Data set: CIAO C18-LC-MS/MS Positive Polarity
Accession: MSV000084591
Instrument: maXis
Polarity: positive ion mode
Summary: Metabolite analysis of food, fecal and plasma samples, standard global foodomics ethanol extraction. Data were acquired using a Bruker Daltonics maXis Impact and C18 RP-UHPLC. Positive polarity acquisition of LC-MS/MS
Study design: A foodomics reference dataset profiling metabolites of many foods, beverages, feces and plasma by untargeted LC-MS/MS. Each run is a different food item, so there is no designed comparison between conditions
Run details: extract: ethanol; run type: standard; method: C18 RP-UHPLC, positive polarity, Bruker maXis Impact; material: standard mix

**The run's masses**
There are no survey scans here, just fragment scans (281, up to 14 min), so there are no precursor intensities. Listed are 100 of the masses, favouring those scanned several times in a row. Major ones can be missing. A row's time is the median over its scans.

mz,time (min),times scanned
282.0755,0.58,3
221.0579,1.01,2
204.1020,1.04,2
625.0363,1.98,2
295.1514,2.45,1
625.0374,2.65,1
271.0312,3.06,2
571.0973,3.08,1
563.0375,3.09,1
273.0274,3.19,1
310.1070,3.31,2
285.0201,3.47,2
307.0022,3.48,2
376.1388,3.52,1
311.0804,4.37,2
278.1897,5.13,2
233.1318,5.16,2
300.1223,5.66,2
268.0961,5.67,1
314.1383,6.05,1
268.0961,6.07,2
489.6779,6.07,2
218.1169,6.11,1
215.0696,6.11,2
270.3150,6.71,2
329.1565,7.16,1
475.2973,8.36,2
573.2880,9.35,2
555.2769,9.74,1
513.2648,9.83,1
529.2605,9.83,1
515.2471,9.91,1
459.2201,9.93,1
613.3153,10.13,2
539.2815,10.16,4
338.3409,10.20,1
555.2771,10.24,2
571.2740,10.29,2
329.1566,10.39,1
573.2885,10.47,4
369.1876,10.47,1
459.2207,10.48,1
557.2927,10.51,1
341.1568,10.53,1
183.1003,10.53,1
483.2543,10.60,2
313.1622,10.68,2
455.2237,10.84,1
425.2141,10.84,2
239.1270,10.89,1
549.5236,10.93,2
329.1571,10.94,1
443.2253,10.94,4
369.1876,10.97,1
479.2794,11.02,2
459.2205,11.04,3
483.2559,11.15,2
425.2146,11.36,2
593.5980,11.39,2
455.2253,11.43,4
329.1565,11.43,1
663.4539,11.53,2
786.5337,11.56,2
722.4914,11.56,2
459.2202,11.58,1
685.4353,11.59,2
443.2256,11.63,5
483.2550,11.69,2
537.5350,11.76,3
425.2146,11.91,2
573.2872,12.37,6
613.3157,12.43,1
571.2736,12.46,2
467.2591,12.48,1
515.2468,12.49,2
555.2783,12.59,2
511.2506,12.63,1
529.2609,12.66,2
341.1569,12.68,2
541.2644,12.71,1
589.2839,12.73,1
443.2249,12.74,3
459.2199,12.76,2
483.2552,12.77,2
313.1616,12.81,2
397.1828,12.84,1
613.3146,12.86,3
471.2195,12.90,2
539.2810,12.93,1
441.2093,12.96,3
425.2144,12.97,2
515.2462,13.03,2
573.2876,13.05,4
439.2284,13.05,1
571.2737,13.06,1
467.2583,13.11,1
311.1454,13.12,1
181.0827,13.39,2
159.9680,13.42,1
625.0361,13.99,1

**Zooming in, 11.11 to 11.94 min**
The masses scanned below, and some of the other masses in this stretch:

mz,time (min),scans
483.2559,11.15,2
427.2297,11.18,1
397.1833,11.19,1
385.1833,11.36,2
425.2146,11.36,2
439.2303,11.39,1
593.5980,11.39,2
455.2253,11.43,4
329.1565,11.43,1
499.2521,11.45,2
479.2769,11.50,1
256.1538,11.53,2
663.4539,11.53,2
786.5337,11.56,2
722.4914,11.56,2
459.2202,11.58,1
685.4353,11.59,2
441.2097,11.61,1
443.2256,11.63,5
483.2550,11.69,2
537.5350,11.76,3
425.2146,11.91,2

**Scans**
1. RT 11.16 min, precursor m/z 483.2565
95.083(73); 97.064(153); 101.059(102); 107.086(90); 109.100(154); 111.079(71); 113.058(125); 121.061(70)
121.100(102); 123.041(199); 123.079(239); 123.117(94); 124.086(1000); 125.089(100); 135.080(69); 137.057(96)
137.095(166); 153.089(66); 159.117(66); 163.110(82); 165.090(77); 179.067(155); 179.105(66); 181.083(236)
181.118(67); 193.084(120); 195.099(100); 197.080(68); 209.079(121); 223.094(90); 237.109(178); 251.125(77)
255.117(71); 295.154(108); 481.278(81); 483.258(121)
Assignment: Fragments with one fitting formula: 159.117 C12H15+, 123.117 C9H15+, 107.086 C8H11+. Tentative formulas, best first: C23H40NaO9+ 0.14. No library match.

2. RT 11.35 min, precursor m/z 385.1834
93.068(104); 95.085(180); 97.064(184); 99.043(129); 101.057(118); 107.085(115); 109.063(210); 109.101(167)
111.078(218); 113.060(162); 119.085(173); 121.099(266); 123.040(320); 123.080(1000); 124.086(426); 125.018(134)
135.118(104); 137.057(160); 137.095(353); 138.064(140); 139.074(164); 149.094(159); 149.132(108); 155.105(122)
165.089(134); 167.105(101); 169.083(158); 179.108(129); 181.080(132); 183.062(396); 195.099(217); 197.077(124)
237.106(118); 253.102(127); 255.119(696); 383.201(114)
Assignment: Fragments with one fitting formula: 149.132 C11H17+, 119.085 C9H11+, 109.101 C8H13+, 107.085 C8H11+, 95.085 C7H11+. Tentative formulas, best first: C17H30NaO8+ 0.15. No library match.

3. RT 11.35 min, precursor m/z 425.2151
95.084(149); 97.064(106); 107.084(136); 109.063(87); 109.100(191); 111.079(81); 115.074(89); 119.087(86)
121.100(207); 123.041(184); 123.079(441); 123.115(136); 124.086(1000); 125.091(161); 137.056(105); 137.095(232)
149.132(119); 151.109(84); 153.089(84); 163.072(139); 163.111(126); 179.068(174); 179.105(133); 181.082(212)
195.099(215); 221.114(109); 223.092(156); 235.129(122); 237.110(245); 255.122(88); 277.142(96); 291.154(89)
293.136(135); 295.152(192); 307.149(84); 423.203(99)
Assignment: Best ion formula, uncertain: C20H34NaO8+. The call may need more than this one scan. Estimated probability 0.66.
Peak assignments:
  307.149: C15H24NaO5+
  293.136: C14H22NaO5+
  277.142: C14H22NaO4+
  235.129: C12H20NaO3+
  221.114: C11H18NaO3+
  179.105: C9H16NaO2+
  163.111: C11H15O+
  163.072: C8H12NaO2+
  153.089: C7H14NaO2+
  151.109: C8H16NaO+
  149.132: C11H17+
  137.095: C7H14NaO+
  119.087: C9H11+
  111.079: C5H12NaO+
  109.100: C8H13+
  109.063: C5H10NaO+
  97.064: C6H9O+
  95.084: C7H11+

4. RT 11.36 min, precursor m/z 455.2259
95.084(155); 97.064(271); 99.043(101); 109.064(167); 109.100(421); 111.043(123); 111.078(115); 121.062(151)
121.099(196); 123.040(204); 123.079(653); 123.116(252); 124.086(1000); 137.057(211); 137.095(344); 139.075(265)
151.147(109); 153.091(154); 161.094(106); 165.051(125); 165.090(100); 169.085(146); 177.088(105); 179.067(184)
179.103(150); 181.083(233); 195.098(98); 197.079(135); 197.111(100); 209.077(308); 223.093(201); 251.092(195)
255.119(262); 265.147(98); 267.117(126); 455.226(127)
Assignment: Fragments with one fitting formula: 123.116 C9H15+. Tentative formulas, best first: C21H36NaO9+ 0.11. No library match.

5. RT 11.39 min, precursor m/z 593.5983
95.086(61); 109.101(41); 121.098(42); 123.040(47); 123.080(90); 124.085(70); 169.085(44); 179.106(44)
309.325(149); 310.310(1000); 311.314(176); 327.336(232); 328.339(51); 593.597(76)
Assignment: Likely CCCCCCCCCCCCCCCCCC(=O)NCCNC(=O)CCCCCCCCCCCCCCCCC or a close isomer (C38H76N2O2, [M+H]+). Estimated probability 0.70. Class: Fatty Acyls.
Peak assignments:
  593.597: precursor
  327.336: C20H43N2O+
  310.310: C20H40NO+
  309.325: C20H41N2+
  179.106: C11H15O2+
  109.101: C8H13+
  95.086: C7H11+

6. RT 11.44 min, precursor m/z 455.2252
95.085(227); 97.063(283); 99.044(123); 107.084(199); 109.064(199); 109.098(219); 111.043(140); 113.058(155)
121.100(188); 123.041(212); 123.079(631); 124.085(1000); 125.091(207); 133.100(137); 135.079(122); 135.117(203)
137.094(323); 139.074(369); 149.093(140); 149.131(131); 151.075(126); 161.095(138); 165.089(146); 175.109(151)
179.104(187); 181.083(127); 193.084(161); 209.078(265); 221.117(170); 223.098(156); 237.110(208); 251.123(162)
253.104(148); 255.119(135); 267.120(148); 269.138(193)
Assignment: Fragments with one fitting formula: 135.117 C10H15+. Tentative formulas, best first: C21H36NaO9+ 0.14. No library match.

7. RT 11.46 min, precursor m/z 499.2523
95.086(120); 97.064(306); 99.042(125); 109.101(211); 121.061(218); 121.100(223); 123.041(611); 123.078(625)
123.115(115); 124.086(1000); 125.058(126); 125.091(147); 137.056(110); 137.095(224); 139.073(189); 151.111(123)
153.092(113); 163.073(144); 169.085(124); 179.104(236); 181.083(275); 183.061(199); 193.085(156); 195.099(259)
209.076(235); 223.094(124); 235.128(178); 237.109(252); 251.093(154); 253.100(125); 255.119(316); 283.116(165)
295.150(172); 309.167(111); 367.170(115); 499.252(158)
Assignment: Best ion formula, uncertain: C23H40NaO10+. Estimated probability 0.56.
Peak assignments:
  499.252: precursor
  367.170: C17H28NaO7+
  309.167: C15H26NaO5+
  251.093: C13H15O5+
  179.104: C9H16NaO2+
  163.073: C8H12NaO2+
  153.092: C9H13O2+
  151.111: C10H15O+
  137.095: C9H13O+
  125.058: C5H10NaO2+
  121.061: C6H10NaO+
  109.101: C8H13+
  99.042: C3H8NaO2+
  97.064: C6H9O+
  95.086: C7H11+

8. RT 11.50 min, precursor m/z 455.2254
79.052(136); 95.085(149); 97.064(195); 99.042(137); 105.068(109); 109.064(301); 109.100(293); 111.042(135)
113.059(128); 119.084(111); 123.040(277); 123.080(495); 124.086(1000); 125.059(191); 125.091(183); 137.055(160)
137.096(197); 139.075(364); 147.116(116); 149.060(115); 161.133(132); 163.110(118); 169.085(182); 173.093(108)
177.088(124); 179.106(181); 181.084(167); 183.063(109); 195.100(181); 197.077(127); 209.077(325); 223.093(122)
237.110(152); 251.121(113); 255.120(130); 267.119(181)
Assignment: Fragments with one fitting formula: 161.133 C12H17+. Tentative formulas, best first: C21H36NaO9+ 0.13. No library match.

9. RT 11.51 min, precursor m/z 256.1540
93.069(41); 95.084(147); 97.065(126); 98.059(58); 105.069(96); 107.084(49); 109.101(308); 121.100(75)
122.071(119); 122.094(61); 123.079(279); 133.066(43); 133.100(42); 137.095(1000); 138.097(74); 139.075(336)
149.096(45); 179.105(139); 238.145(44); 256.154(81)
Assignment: Best ion formula, uncertain: C13H22NO4+. The call may need more than this one scan. Some main peaks are unassigned, so the spectrum may be mixed.

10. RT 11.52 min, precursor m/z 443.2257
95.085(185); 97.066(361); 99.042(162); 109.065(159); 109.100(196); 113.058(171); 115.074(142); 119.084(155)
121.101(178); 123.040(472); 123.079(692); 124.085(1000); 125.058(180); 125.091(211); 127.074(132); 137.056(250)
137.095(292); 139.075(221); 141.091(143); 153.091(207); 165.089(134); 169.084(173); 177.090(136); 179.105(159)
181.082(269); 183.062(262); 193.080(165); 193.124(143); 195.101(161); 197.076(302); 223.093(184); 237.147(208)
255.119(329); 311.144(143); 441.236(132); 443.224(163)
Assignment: Fragments with one fitting formula: 109.065 C7H9O+, 97.066 C6H9O+. No formula scored well. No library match.

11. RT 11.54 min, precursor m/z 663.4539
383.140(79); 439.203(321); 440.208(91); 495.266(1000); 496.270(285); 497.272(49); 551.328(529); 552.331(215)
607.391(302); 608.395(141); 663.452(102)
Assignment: Level 2: Tris(2,4-di-tert-butylphenyl)phosphate | C42H63O4P | [M+H]+ | CC(C)(C)c1ccc(OP(=O)(Oc2ccc(C(C)(C)C)cc2C(C)(C)C)Oc2ccc(C(C)(C)C)cc2C(C)(C)C)c(C(C)(C)C)c1. Compound class: Organic acids and derivatives / Organic phosphoric acids and derivatives.
Peak assignments:
  663.452: precursor
  607.391: C38H56O4P+ (loss of C4H8)
  551.328: C34H48O4P+
  495.266: C30H40O4P+
  439.203: C26H32O4P+
  383.140: C22H24O4P+

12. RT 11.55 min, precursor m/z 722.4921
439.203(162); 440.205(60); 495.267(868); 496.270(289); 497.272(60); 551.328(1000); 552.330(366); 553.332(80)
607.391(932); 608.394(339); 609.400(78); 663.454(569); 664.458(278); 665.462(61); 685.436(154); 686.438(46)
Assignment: No formula scored well. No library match.

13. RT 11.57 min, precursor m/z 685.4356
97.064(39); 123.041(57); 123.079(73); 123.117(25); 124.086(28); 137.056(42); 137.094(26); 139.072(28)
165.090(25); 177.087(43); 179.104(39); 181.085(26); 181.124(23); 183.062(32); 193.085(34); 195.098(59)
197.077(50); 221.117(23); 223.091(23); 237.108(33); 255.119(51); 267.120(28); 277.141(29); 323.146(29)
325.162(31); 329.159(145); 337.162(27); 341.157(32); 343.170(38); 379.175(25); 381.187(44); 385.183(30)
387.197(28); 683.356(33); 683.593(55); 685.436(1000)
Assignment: Comes out with scan 11, and the two masses fit one molecule, C42H63O4P, as [M+H]+ there and [M+Na]+ here. So this ion is probably C42H63NaO4P+.

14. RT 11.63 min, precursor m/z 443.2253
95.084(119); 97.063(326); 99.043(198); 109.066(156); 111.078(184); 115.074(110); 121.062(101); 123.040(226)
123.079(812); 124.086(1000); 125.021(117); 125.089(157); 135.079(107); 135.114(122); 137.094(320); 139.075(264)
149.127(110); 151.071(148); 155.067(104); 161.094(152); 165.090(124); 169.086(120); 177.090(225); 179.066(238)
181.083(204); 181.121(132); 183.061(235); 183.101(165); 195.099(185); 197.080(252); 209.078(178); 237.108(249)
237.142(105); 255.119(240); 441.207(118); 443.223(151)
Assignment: Fragments with one fitting formula: 149.127 C6H17N2O2+, 109.066 C7H9O+. Tentative formulas, best first: C20H36NaO9+ 0.11. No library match.

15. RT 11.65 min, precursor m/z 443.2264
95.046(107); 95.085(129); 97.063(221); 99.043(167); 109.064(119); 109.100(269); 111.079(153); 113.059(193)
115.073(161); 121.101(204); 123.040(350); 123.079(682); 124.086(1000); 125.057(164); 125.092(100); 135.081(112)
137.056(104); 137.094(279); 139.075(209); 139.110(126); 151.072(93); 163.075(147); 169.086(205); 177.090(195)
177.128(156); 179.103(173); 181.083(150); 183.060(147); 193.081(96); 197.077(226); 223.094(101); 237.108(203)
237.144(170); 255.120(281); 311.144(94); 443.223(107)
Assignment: Fragments with one fitting formula: 135.081 C9H11O+, 95.085 C7H11+. No formula scored well. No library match.

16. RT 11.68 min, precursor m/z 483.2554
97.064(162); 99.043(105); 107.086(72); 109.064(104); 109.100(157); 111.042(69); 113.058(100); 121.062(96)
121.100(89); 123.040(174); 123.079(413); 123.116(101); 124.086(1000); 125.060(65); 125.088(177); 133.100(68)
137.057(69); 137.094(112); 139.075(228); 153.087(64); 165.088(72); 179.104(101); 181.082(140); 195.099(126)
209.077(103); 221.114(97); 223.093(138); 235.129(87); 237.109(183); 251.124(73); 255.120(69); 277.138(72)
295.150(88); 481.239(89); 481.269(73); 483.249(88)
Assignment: Fragments with one fitting formula: 107.086 C8H11+. Tentative formulas, best first: C23H40NaO9+ 0.11. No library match.

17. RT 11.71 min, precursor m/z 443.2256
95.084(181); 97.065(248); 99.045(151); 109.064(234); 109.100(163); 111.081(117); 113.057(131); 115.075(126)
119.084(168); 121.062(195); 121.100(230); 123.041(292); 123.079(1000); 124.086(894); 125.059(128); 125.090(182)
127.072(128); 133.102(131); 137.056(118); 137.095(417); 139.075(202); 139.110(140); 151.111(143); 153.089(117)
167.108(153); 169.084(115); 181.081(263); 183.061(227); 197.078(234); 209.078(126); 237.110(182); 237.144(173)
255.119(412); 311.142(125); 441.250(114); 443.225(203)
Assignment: Fragments with one fitting formula: 167.108 C10H15O2+, 133.102 C10H13+. No formula scored well. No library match.

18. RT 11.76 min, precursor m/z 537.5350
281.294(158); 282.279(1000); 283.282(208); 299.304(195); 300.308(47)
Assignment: [M+H]+ of C34H68N2O2; a weak lead is N-[2-(hexadecanoylamino)ethyl]hexadecanamide, CCCCCCCCCCCCCCCC(=O)NCCNC(=O)CCCCCCCCCCCCCCC or something close to it. Estimated probability 0.68. Class: Fatty Acyls.
Peak assignments:
  299.304: C18H39N2O+
  282.279: C18H36NO+
  281.294: C18H37N2+

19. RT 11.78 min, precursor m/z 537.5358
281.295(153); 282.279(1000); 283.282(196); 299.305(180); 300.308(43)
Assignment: [M+H]+ of C34H68N2O2; a weak lead is N-[2-(hexadecanoylamino)ethyl]hexadecanamide, CCCCCCCCCCCCCCCC(=O)NCCNC(=O)CCCCCCCCCCCCCCC or something close to it. Estimated probability 0.68. Class: Fatty Acyls.
Peak assignments:
  299.305: C18H39N2O+
  282.279: C18H36NO+
  281.295: C18H37N2+

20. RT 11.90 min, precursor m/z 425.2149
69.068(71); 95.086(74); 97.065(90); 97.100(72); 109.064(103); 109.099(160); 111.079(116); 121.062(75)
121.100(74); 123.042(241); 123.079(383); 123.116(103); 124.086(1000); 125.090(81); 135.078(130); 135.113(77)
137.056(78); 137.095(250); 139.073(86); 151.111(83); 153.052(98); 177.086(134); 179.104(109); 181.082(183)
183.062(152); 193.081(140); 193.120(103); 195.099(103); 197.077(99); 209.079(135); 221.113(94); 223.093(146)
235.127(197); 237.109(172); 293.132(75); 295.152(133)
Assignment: Best ion formula, uncertain: C20H34NaO8+. The call may need more than this one scan. Estimated probability 0.66.
Peak assignments:
  193.120: C10H18NaO2+
  179.104: C9H16NaO2+
  153.052: C6H10NaO3+
  151.111: C10H15O+
  137.095: C9H13O+
  135.078: C7H12NaO+
  123.116: C9H15+
  121.062: C6H10NaO+
  111.079: C5H12NaO+
  109.064: C7H9O+
  97.065: C6H9O+
  95.086: C7H11+

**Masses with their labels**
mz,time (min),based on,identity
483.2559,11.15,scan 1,unknown
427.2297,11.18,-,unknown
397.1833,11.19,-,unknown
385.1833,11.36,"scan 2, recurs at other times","unknown (perhaps background, or a peak's tail)"
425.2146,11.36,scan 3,tentatively C20H34NaO8+
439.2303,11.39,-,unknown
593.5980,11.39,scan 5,"likely CCCCCCCCCCCCCCCCCC(=O)NCCNC(=O)CCCCCCCCCCCCCCCCC or an isomer, C38H76N2O2 [M+H]+, usually a lab contaminant"
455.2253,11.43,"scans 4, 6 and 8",unknown
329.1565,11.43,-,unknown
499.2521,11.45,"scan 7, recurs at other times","tentatively C23H40NaO10+ (perhaps background, or a peak's tail)"
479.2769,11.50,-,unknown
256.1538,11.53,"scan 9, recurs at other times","tentatively C13H22NO4+ (the spectrum may be mixed) (perhaps background, or a peak's tail)"
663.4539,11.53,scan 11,"putatively Tris(2,4-di-tert-butylphenyl)phosphate, C42H63O4P [M+H]+, usually a lab contaminant"
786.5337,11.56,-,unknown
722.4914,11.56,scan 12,unknown
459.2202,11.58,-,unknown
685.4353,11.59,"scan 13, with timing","probably [M+Na]+ of the molecule that gives 663.4539 (putatively Tris(2,4-di-tert-butylphenyl)phosphate), usually a lab contaminant"
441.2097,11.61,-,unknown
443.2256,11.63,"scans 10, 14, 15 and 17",unknown
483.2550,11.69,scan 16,unknown
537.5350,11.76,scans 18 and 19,"tentatively N-[2-(hexadecanoylamino)ethyl]hexadecanamide or an isomer, C34H68N2O2 [M+H]+, usually a lab contaminant"
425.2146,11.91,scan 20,tentatively C20H34NaO8+

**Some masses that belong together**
- At 11.53 min, 2 masses probably come from one molecule, putatively Tris(2,4-di-tert-butylphenyl)phosphate (C42H63O4P), usually a lab contaminant: 663.4539 [M+H]+ and 685.4353 [M+Na]+.